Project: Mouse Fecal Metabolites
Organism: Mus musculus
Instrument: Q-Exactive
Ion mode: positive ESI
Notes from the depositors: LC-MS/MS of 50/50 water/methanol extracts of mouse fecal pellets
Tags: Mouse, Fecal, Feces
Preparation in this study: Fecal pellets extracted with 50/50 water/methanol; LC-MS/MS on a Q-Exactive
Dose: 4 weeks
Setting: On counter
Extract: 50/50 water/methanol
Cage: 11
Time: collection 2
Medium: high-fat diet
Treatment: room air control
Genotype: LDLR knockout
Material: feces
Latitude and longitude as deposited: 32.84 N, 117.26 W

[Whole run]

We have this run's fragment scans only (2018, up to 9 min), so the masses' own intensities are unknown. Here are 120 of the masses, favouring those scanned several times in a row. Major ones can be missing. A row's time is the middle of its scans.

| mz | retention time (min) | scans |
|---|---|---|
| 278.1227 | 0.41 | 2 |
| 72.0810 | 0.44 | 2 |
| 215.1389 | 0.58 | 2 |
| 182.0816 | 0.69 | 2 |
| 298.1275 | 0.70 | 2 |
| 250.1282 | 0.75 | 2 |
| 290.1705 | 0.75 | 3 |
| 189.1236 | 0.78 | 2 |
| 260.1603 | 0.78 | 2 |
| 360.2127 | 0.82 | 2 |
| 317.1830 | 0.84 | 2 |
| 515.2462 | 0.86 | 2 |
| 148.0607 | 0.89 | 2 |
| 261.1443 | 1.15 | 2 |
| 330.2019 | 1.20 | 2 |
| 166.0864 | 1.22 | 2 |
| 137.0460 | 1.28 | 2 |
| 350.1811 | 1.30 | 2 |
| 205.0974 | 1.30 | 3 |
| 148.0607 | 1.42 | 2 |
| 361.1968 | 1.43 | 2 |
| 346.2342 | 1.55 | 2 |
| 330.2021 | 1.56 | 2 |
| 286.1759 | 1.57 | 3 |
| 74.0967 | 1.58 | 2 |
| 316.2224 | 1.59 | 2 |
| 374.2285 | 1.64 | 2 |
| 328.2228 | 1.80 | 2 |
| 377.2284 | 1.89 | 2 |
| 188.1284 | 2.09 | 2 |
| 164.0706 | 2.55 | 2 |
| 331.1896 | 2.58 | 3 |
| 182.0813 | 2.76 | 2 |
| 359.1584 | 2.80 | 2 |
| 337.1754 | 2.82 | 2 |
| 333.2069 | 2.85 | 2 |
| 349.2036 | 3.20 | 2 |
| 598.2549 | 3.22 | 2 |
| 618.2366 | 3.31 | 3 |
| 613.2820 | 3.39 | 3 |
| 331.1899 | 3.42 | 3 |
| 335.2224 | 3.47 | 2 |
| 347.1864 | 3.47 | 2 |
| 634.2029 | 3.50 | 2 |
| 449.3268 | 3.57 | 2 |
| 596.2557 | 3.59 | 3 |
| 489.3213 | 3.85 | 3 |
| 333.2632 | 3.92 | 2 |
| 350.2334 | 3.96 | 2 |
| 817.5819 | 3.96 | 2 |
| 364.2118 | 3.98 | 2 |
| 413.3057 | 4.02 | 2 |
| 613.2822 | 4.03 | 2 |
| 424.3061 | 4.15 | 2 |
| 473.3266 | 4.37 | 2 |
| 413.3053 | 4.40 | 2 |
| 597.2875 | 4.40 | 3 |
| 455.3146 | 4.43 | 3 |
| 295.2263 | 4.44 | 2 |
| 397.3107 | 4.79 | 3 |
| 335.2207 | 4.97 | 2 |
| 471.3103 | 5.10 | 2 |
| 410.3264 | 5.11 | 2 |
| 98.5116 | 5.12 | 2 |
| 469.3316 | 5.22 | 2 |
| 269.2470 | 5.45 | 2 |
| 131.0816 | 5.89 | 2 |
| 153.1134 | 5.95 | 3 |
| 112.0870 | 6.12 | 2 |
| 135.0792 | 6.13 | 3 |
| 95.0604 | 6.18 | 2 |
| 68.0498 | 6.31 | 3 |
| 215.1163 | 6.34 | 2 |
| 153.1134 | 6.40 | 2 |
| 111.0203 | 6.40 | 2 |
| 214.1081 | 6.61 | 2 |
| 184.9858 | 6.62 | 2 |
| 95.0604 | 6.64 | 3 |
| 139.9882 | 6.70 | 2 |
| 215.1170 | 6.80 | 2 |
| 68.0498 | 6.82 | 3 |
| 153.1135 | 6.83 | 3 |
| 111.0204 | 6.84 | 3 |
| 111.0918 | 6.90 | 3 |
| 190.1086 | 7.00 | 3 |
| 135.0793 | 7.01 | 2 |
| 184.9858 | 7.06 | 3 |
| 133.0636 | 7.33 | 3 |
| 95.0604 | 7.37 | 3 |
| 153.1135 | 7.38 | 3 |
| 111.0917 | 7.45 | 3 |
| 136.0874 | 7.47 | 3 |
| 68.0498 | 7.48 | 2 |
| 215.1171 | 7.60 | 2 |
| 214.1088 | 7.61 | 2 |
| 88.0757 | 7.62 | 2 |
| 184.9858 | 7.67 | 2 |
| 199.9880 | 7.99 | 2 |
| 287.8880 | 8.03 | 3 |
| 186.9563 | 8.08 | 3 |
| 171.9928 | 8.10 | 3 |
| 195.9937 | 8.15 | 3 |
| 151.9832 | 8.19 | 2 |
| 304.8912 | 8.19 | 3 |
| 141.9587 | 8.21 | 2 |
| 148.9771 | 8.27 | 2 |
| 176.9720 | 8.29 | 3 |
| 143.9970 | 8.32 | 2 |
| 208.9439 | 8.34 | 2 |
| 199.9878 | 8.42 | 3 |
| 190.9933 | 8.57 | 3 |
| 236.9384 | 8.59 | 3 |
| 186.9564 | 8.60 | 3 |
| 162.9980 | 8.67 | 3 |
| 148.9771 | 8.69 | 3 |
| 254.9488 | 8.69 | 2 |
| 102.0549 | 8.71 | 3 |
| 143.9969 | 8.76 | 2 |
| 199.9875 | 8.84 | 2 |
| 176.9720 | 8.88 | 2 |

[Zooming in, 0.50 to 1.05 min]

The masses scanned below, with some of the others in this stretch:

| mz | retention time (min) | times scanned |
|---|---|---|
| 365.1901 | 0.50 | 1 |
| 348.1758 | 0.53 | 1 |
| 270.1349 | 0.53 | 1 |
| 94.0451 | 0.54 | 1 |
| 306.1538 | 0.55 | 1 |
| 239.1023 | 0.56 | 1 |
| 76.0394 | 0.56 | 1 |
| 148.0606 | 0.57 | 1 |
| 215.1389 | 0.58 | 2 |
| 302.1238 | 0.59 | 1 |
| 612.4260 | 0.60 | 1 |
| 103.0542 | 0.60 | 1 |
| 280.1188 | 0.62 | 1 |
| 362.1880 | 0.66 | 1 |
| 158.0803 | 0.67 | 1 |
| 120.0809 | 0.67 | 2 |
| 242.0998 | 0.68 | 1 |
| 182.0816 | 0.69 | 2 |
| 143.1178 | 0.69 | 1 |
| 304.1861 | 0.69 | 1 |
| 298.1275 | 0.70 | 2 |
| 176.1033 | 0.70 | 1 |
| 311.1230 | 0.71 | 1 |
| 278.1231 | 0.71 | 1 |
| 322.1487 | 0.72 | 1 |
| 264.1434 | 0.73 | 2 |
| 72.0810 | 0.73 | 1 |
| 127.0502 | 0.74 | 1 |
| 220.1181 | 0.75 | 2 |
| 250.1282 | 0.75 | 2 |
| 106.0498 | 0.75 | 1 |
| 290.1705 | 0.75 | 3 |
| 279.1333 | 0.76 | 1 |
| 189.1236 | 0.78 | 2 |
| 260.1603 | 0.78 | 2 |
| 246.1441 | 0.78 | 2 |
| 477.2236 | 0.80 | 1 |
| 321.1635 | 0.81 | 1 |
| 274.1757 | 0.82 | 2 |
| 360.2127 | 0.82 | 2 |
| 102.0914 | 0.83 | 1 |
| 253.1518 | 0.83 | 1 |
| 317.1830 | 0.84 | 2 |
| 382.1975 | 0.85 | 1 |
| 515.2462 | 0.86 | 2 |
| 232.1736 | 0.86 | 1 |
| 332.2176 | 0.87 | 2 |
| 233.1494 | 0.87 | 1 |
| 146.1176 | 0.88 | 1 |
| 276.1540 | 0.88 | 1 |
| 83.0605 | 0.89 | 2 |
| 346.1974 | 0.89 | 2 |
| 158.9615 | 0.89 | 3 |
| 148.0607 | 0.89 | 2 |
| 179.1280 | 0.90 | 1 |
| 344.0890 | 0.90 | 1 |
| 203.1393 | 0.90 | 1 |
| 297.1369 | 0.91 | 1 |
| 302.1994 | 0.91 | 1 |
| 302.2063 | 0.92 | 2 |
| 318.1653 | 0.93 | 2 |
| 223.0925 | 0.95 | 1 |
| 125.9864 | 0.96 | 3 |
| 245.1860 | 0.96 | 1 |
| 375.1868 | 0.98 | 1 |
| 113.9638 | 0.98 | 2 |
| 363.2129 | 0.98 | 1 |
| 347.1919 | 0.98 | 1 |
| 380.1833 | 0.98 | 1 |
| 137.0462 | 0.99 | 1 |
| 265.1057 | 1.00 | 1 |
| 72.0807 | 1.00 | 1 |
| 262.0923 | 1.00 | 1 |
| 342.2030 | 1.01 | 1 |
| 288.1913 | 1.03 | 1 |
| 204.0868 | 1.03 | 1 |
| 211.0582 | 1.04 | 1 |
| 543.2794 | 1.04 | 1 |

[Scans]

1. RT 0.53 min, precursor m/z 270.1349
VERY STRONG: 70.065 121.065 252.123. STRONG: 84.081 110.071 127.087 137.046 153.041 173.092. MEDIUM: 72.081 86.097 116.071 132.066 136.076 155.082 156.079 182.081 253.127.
By mass alone: 132.066 C5H10NO3+, 116.071 C5H10NO2+, 86.097 C5H12N+, 84.081 C5H10N+, 72.081 C4H10N+, 70.065 C4H8N+. Often a marker: 86.097 (leucine or isoleucine immonium), 84.081 (lysine or pipecolate immonium), 70.065 (proline immonium); isomers are possible. Ranked ion formulas (unconfirmed): C13H20NO5+, score 0.44.

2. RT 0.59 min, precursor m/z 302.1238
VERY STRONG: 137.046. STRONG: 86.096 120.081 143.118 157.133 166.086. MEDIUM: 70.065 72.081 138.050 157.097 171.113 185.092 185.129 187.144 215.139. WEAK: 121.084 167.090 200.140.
Best ion formula, uncertain: C13H20NO7+. The call may need more than this one scan.

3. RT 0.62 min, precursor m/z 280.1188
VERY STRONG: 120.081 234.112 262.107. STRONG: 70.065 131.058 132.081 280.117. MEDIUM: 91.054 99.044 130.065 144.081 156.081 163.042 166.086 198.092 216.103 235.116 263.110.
Reads as metal adduct ion. Estimated probability 0.55.

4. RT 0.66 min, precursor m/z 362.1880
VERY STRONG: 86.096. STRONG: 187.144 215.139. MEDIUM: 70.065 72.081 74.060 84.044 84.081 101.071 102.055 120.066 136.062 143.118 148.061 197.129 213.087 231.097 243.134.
By mass alone: 120.066 C4H10NO3+, 102.055 C4H8NO2+, 101.071 C4H9N2O+, 86.096 C5H12N+, 84.081 C5H10N+, 84.044 C4H6NO+, 74.060 C3H8NO+, 72.081 C4H10N+, 70.065 C4H8N+. Often a marker: 86.096 (leucine or isoleucine immonium); isomers are possible.

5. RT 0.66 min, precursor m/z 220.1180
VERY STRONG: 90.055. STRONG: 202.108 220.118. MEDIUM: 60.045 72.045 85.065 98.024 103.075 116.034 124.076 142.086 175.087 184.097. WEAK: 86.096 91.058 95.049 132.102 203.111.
Putatively pantothenic acid (C9H17NO5, [M+H]+): CC(C)(CO)C(O)C(=O)NCCC(=O)O. (Organic oxygen compounds / Organooxygen compounds).
Assigned peaks:
- m/z 72.045 C3H6NO+
- m/z 85.065 C5H9O+
- m/z 86.096 C5H12N+
- m/z 90.055 C3H8NO2+
- m/z 95.049 C6H7O+
- m/z 98.024 C4H4NO2+
- m/z 103.075 C5H11O2+ (piece *C(O)C(C)(C)CO)
- m/z 116.034 C4H6NO3+ (piece *C(=O)NCCC(=O)O)
- m/z 124.076 C7H10NO+
- m/z 142.086 C7H12NO2+ loss of C2H6O3
- m/z 184.097 C9H14NO3+ loss of 2 H2O
- m/z 202.108 C9H16NO4+ loss of H2O
- m/z 220.118 C9H18NO5+ precursor

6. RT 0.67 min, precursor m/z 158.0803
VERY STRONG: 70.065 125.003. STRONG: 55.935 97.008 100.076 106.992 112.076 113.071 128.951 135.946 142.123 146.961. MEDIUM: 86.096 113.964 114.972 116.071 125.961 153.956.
[M+H]+ of C7H11NO3, probably N-acetylproline, CC(=O)N1CCCC1C(=O)O. Much of the strong signal is not assigned to this ion.

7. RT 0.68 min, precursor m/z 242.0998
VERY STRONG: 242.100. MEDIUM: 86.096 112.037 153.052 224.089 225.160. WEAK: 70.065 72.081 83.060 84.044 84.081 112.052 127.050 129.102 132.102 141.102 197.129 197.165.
Elutes with scan 5, and the two masses fit one molecule, C9H17NO5, as [M+H]+ there and [M+Na]+ here. Tentatively pantothenic acid, CC(C)(CO)C(O)C(=O)NCCC(=O)O (C9H17NO5, [M+Na]+). A better scan would help confirm this. Estimated probability 0.61.
Assigned peaks:
- m/z 70.065 C4H8N+
- m/z 72.081 C4H10N+
- m/z 84.044 C4H6NO+
- m/z 84.081 C5H10N+
- m/z 86.096 C5H12N+
- m/z 112.037 C3H7NNaO2+
- m/z 132.102 C6H14NO2+
- m/z 153.052 C6H10NaO3+ loss of C3H7NO2
- m/z 224.089 C9H15NNaO4+ loss of H2O
- m/z 242.100 C9H17NNaO5+ precursor
Possible structures for C9H17NO5 [M+Na]+ (probability):
- 61% pantothenic acid, CC(C)(CO)C(O)C(=O)NCCC(=O)O
- 39% something else

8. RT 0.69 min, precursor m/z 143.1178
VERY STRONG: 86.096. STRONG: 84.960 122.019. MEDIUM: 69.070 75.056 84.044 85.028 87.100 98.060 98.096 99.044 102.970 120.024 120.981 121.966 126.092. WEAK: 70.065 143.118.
Best ion formula, uncertain: C7H15N2O+. Estimated probability 0.81.
Assigned peaks:
- m/z 69.070 C5H9+ loss of C2H6N2O
- m/z 75.056 C2H7N2O+ loss of C5H8
- m/z 84.044 C4H6NO+ loss of C3H9N
- m/z 86.096 C5H12N+ loss of C2H3NO
- m/z 98.060 C5H8NO+ loss of C2H7N
- m/z 98.096 C6H12N+ loss of CH3NO
- m/z 126.092 C7H12NO+ loss of NH3
- m/z 143.118 C7H15N2O+ precursor

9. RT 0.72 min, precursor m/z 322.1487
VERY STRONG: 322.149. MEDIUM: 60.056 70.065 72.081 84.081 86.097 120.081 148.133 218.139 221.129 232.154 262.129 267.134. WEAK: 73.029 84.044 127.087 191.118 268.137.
C13H24NO8+; most likely C13H24NO8 as [M]+. No structure assigned. Estimated probability 0.78.
Assigned peaks:
- m/z 70.065 C4H8N+
- m/z 72.081 C4H10N+
- m/z 73.029 C3H5O2+
- m/z 84.044 C4H6NO+
- m/z 84.081 C5H10N+
- m/z 86.097 C5H12N+
- m/z 120.081 C8H10N+
- m/z 148.133 C7H18NO2+
- m/z 218.139 C10H20NO4+
- m/z 232.154 C11H22NO4+ loss of C2H2O4
- m/z 262.129 C11H20NO6+ loss of C2H4O2
- m/z 322.149 C13H24NO8+ precursor
Possible structures for C13H24NO8 [M]+ (probability):
- 15% C[N+](C)(C)CCOCCOC(=O)CC(O)(CC(=O)O)C(=O)O (in silico)
- 85% something else

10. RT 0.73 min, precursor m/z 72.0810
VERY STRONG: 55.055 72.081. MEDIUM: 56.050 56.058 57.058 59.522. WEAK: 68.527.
Composition C4H10N+; not identified further. May be an in-source fragment. Estimated probability 1.00.
Assigned peaks:
- m/z 55.055 C4H7+ loss of NH3
- m/z 56.050 C3H6N+ loss of CH4
- m/z 72.081 C4H10N+ precursor

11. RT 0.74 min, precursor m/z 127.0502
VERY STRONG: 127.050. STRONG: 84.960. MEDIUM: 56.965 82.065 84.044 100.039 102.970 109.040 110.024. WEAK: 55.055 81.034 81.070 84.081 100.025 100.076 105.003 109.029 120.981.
[M+H]+ of C5H6N2O2, probably Thymine, Cc1cnc(O)nc1O.

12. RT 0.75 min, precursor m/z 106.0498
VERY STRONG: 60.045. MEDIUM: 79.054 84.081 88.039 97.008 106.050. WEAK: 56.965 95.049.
[M+H]+ of C3H7NO3, probably SERINE, NC(CO)C(=O)O. Estimated probability 0.86. Likely class: Carboxylic acids and derivatives.
Assigned peaks:
- m/z 60.045 C2H6NO+ loss of CH2O2
- m/z 88.039 C3H6NO2+ loss of H2O
- m/z 106.050 C3H8NO3+ precursor
Possible structures for C3H7NO3 [M+H]+ (probability):
- 86% SERINE, NC(CO)C(=O)O
- 14% something else

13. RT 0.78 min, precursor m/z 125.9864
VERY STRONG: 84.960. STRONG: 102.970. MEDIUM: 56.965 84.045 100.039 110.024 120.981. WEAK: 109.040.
Probably not a sample metabolite as such: calcium adduct ion, CaC3H4NO2+. Estimated probability 0.65.

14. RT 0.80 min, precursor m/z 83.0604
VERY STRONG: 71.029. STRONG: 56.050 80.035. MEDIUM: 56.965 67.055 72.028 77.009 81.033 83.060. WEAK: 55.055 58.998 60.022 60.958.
Composition C4H7N2+; not identified further. May be an in-source fragment. Much of the strong signal is not assigned to this ion.

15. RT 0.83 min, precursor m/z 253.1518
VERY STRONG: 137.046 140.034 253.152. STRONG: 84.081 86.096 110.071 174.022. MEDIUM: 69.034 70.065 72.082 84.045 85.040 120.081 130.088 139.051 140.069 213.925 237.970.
Best ion formula, uncertain: C11H22N2NaO3+. A better scan would help confirm this.

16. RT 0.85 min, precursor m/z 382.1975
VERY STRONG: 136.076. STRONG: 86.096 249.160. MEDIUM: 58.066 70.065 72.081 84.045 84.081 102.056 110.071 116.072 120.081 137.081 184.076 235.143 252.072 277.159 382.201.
[M+H]+ of C18H27N3O6; a weak lead is Tyr-Leu-Ser, CC(C)CC(NC(=O)C(N)Cc1ccc(O)cc1)C(=O)NC(CO)C(=O)O or something close to it. Estimated probability 0.52. Likely class: Polypeptides.
Assigned peaks:
- m/z 58.066 C3H8N+
- m/z 70.065 C4H8N+
- m/z 72.081 C4H10N+
- m/z 84.045 C4H6NO+
- m/z 84.081 C5H10N+
- m/z 86.096 C5H12N+
- m/z 102.056 C4H8NO2+
- m/z 110.071 C5H8N3+
- m/z 116.072 C5H10NO2+
- m/z 120.081 C8H10N+
- m/z 136.076 C8H10NO+
- m/z 184.076 C12H10NO+
- m/z 235.143 C13H19N2O2+
- m/z 249.160 C14H21N2O2+
- m/z 382.201 C18H28N3O6+ precursor

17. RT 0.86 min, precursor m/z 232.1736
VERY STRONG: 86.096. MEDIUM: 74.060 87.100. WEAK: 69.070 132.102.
[M+H]+ of C11H22N2O3; a weak lead is H-Ile-Val-OH, CCC(C)C(N)C(=O)NC(C(=O)O)C(C)C or something close to it. Estimated probability 0.54. Likely class: Carboxylic acids and derivatives. The selected precursor is its M+1 isotope peak.

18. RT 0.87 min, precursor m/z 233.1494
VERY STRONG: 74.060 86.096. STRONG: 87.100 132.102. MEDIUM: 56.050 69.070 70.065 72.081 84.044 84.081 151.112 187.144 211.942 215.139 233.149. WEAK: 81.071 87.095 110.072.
C10H21N2O4+; most likely C10H20N2O4 as [M+H]+. No structure assigned. Estimated probability 0.95. Likely class: Carboxylic acids and derivatives.
Assigned peaks:
- m/z 56.050 C3H6N+
- m/z 69.070 C5H9+
- m/z 70.065 C4H8N+
- m/z 72.081 C4H10N+
- m/z 74.060 C3H8NO+
- m/z 81.071 C6H9+
- m/z 84.044 C4H6NO+
- m/z 84.081 C5H10N+
- m/z 86.096 C5H12N+
- m/z 132.102 C6H14NO2+
- m/z 187.144 C9H19N2O2+ loss of CH2O2
- m/z 215.139 C10H19N2O3+ loss of H2O
- m/z 233.149 C10H21N2O4+ precursor
Possible structures for C10H20N2O4 [M+H]+ (probability):
- 7% Threonylleucine, CC(C)CC(NC(=O)C(N)C(C)O)C(=O)O
- 6% Thr-Ile, CCC(C)C(NC(=O)C(N)C(C)O)C(=O)O
- 87% something else

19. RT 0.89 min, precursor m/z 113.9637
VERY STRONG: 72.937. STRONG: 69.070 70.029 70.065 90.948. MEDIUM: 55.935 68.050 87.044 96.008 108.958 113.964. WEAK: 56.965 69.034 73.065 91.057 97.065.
Probably not a sample metabolite as such: iron adduct ion, FeC2H4NO+. A better scan would help confirm this. Estimated probability 0.95.

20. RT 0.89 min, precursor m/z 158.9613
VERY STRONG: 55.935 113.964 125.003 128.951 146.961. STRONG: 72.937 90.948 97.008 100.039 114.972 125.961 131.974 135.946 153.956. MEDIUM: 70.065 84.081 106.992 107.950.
Reads as salt cluster ion. Estimated probability 0.80.

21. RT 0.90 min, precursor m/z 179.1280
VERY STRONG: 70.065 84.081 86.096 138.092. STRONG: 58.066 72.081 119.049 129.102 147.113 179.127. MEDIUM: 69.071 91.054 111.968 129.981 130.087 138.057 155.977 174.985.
Best ion formula, uncertain: C9H15N4+. The call may need more than this one scan. Estimated probability 0.51.
Assigned peaks:
- m/z 58.066 C3H8N+
- m/z 69.071 C5H9+
- m/z 70.065 C4H8N+
- m/z 72.081 C4H10N+
- m/z 84.081 C5H10N+ loss of C4H5N3
- m/z 86.096 C5H12N+ loss of C4H3N3
- m/z 91.054 C7H7+ loss of C2H8N4
- m/z 179.127 C9H15N4+ precursor

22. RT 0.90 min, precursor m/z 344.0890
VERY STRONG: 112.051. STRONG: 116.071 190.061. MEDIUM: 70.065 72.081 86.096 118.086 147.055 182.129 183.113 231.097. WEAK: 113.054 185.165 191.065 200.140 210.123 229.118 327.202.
By mass alone: 118.086 C5H12NO2+, 116.071 C5H10NO2+, 86.096 C5H12N+, 72.081 C4H10N+, 70.065 C4H8N+. Often a marker: 86.096 (leucine or isoleucine immonium), 70.065 (proline immonium); isomers are possible.

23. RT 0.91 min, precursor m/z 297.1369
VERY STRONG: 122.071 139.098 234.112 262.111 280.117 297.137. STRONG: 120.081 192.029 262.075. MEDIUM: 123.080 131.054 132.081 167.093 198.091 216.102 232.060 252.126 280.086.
By mass alone: 132.081 C9H10N+, 120.081 C8H10N+. Often a marker: 120.081 (phenylalanine immonium); isomers are possible.

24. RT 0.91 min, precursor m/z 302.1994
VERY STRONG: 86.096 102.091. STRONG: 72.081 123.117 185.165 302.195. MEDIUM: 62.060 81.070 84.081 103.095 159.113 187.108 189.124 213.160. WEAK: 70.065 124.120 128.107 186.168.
By mass alone: 123.117 C9H15+, 86.096 C5H12N+, 84.081 C5H10N+, 81.070 C6H9+, 72.081 C4H10N+, 62.060 C2H8NO+. Often a marker: 86.096 (leucine or isoleucine immonium); isomers are possible. Ranked ion formulas (unconfirmed): C14H29N3O2P+, score 0.09.

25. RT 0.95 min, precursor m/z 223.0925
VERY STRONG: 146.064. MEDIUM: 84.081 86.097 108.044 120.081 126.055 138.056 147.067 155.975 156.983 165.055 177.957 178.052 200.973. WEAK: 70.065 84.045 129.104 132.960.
Unknown.

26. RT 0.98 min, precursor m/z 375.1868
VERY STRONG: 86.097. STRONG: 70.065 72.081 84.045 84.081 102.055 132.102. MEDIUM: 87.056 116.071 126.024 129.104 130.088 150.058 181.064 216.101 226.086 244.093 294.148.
[M+H]+ of C15H26N4O7; a weak lead is Glu-Asn-Ile, CCC(C)C(NC(=O)C(CC(N)=O)NC(=O)C(N)CCC(=O)O)C(=O)O or something close to it. Estimated probability 0.50.
Assigned peaks:
- m/z 70.065 C4H8N+
- m/z 72.081 C4H10N+
- m/z 84.045 C4H6NO+
- m/z 84.081 C5H10N+
- m/z 86.097 C5H12N+
- m/z 87.056 C3H7N2O+
- m/z 102.055 C4H8NO2+
- m/z 116.071 C5H10NO2+
- m/z 132.102 C6H14NO2+
- m/z 181.064 C11H7N3+•
- m/z 216.101 C13H14NO2+
- m/z 226.086 C14H12NO2+
- m/z 244.093 C9H14N3O5+

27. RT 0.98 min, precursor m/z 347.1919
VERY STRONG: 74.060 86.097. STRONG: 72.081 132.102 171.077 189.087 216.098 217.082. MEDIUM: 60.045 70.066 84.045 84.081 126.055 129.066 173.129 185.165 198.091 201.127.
C14H27N4O6+; most likely C14H26N4O6 as [M+H]+. No structure assigned. Estimated probability 0.84.
Assigned peaks:
- m/z 60.045 C2H6NO+
- m/z 70.066 C4H8N+
- m/z 72.081 C4H10N+
- m/z 74.060 C3H8NO+
- m/z 84.045 C4H6NO+
- m/z 84.081 C5H10N+
- m/z 86.097 C5H12N+
- m/z 126.055 C6H8NO2+
- m/z 129.066 C5H9N2O2+
- m/z 132.102 C6H14NO2+
- m/z 171.077 C7H11N2O3+
- m/z 173.129 C8H17N2O2+
- m/z 185.165 C10H21N2O+
- m/z 189.087 C7H13N2O4+
- m/z 198.091 C13H12NO+
- m/z 201.127 C12H15N3+•
- m/z 216.098 C8H14N3O4+
- m/z 217.082 C8H13N2O5+

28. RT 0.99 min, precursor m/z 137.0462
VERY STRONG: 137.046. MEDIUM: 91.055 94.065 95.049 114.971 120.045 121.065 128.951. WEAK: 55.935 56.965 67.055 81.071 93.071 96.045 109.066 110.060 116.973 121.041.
Best ion formula, uncertain: C5H5N4O+. A better scan would help confirm this.

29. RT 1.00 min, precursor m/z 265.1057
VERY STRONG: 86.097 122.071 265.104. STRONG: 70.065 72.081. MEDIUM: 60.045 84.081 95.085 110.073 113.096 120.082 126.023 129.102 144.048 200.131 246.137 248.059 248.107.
Best ion formula, uncertain: C10H21N2O2S2+. The call may need more than this one scan. Estimated probability 0.59.
Assigned peaks:
- m/z 60.045 C2H6NO+
- m/z 70.065 C4H8N+
- m/z 72.081 C4H10N+
- m/z 84.081 C5H10N+
- m/z 86.097 C5H12N+
- m/z 95.085 C7H11+
- m/z 113.096 C7H13O+
- m/z 129.102 C6H13N2O+
- m/z 144.048 C6H10NOS+
- m/z 265.104 C10H21N2O2S2+ precursor
Possible structures for C10H20N2O2S2 [M+H]+ (probability):
- 10% N-(4-methylsulfinylbutyl)morpholine-4-carbothioamide, CS(=O)CCCCNC(=S)N1CCOCC1
- 90% something else

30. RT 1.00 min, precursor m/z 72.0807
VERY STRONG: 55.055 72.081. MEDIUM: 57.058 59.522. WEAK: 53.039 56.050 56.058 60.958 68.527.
Composition C4H10N+; not identified further. May be an in-source fragment. Estimated probability 1.00.
Assigned peaks:
- m/z 55.055 C4H7+ loss of NH3
- m/z 56.050 C3H6N+ loss of CH4
- m/z 72.081 C4H10N+ precursor

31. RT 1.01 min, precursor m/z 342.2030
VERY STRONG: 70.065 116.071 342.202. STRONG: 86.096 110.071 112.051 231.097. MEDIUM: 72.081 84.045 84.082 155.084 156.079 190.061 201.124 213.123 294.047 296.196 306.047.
Best ion formula, uncertain: C16H28N3O5+. Estimated probability 0.78.
Assigned peaks:
- m/z 70.065 C4H8N+
- m/z 72.081 C4H10N+
- m/z 84.045 C4H6NO+
- m/z 84.082 C5H10N+
- m/z 86.096 C5H12N+
- m/z 110.071 C5H8N3+
- m/z 112.051 C4H6N3O+
- m/z 116.071 C5H10NO2+
- m/z 201.124 C9H17N2O3+
- m/z 213.123 C10H17N2O3+
- m/z 231.097 C9H15N2O5+
- m/z 296.196 C15H26N3O3+ loss of CH2O2
- m/z 342.202 C16H28N3O5+ precursor

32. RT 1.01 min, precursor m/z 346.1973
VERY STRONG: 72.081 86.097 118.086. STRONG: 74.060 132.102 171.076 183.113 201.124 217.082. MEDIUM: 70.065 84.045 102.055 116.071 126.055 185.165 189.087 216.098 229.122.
[M+H]+ of C15H27N3O6; a weak lead is Glu-Val-Val, CC(C)C(NC(=O)C(NC(=O)C(N)CCC(=O)O)C(C)C)C(=O)O or something close to it. Estimated probability 0.51. Likely class: Polypeptides.
Assigned peaks:
- m/z 70.065 C4H8N+
- m/z 72.081 C4H10N+
- m/z 74.060 C3H8NO+
- m/z 84.045 C4H6NO+
- m/z 86.097 C5H12N+
- m/z 102.055 C4H8NO2+
- m/z 116.071 C5H10NO2+
- m/z 118.086 C5H12NO2+
- m/z 126.055 C6H8NO2+
- m/z 132.102 C6H14NO2+
- m/z 171.076 C7H11N2O3+
- m/z 183.113 C9H15N2O2+
- m/z 185.165 C10H21N2O+
- m/z 189.087 C7H13N2O4+
- m/z 201.124 C9H17N2O3+
- m/z 216.098 C8H14N3O4+
- m/z 217.082 C8H13N2O5+
- m/z 229.122 C13H15N3O+•
Possible structures for C15H27N3O6 [M+H]+ (probability):
- 10% Glu-Val-Val, CC(C)C(NC(=O)C(NC(=O)C(N)CCC(=O)O)C(C)C)C(=O)O
- 90% something else

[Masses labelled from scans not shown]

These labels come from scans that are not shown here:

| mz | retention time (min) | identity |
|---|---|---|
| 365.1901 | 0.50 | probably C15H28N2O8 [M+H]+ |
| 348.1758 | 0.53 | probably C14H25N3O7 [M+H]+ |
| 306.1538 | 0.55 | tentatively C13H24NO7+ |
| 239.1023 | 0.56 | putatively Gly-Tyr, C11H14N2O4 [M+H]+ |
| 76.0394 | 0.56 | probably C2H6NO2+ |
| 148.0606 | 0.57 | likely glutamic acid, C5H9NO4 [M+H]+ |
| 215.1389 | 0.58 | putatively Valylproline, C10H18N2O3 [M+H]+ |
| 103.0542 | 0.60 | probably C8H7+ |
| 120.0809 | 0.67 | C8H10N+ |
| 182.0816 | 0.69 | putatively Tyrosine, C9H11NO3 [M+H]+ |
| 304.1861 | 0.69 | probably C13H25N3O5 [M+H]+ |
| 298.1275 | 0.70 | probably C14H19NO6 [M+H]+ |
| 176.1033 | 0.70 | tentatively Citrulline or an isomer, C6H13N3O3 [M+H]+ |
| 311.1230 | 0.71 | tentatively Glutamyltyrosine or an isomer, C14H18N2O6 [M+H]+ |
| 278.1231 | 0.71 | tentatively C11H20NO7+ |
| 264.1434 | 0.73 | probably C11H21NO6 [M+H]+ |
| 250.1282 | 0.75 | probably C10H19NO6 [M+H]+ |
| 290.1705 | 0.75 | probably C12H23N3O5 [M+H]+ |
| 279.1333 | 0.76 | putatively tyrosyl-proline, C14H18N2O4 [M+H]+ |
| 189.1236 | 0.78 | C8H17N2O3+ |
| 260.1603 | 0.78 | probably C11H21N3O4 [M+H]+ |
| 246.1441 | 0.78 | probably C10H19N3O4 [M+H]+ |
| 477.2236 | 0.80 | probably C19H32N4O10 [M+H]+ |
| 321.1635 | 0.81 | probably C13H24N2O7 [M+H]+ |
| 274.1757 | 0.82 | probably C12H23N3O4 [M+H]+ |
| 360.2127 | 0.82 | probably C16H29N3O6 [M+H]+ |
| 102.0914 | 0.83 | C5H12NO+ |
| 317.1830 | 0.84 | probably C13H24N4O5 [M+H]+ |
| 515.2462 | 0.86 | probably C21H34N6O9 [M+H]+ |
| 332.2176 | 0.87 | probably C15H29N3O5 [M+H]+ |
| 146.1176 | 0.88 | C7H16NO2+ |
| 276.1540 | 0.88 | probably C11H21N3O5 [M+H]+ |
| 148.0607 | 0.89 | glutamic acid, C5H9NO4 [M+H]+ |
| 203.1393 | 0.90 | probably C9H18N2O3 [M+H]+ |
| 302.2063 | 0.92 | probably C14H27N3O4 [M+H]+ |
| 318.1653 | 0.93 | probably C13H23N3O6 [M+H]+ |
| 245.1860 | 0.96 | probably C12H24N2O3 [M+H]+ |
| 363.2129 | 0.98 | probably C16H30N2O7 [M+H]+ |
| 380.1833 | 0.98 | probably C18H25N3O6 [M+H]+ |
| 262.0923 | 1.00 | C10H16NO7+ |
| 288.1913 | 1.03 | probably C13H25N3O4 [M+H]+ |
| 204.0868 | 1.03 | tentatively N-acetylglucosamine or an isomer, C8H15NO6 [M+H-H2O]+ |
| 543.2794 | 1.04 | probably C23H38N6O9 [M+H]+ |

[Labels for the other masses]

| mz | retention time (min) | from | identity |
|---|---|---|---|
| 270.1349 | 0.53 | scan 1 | unknown |
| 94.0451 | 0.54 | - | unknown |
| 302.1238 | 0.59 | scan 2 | tentatively C13H20NO7+ |
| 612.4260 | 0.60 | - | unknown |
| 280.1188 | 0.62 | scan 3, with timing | probably [M+H-H2O]+ of the molecule that gives 298.1275 (C14H19NO6) |
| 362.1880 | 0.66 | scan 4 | unknown |
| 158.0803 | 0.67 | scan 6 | likely N-acetylproline, C7H11NO3 [M+H]+ (the spectrum may be mixed) |
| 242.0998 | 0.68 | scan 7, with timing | probably [M+Na]+ of the molecule that gives 220.1181 (putatively pantothenic acid) |
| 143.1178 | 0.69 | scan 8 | tentatively C7H15N2O+ |
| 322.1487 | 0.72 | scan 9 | probably C13H24NO8 [M]+ |
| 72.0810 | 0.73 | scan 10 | C4H10N+ |
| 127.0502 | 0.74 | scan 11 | likely Thymine, C5H6N2O2 [M+H]+ |
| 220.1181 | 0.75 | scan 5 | putatively pantothenic acid, C9H17NO5 [M+H]+ |
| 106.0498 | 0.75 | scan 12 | likely SERINE, C3H7NO3 [M+H]+ |
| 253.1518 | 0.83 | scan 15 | tentatively C11H22N2NaO3+ |
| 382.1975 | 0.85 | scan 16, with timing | tentatively Tyr-Leu-Ser or an isomer, C18H27N3O6 [M+H]+, though it may just be [M+Na]+ of the molecule that gives 360.2127 (C16H29N3O6) |
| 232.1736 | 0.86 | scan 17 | perhaps an isotope peak of C11H23N2O3+ |
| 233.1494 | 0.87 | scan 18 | probably C10H20N2O4 [M+H]+ |
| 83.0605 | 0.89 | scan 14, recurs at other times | probably C4H7N2+ (the spectrum may be mixed) (perhaps background, or a peak's tail) |
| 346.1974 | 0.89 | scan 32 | tentatively Glu-Val-Val or an isomer, C15H27N3O6 [M+H]+ |
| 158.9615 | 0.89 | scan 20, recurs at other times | probably a salt cluster ion (perhaps background, or a peak's tail) |
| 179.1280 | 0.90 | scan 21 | tentatively C9H15N4+ |
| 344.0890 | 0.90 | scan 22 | unknown |
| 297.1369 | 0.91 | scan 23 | unknown |
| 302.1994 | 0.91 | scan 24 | unknown |
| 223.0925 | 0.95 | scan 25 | unknown |
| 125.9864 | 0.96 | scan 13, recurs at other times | probably a calcium adduct ion (perhaps background, or a peak's tail) |
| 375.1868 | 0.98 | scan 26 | tentatively Glu-Asn-Ile or an isomer, C15H26N4O7 [M+H]+ |
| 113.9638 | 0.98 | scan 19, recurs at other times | probably an iron adduct ion (perhaps background, or a peak's tail) |
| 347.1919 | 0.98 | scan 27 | probably C14H26N4O6 [M+H]+ |
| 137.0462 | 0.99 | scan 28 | tentatively C5H5N4O+ |
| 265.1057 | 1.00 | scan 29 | tentatively C10H21N2O2S2+ |
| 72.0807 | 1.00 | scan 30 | C4H10N+ |
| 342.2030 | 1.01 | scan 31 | tentatively C16H28N3O5+ |
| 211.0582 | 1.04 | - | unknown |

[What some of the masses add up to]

- At 0.70 min, 2 masses probably come from one molecule, C14H19NO6: 298.1275 [M+H]+ and 280.1188 [M+H-H2O]+.
- At 0.75 min, 2 masses probably come from one molecule, putatively pantothenic acid (C9H17NO5): 220.1181 [M+H]+ and 242.0998 [M+Na]+.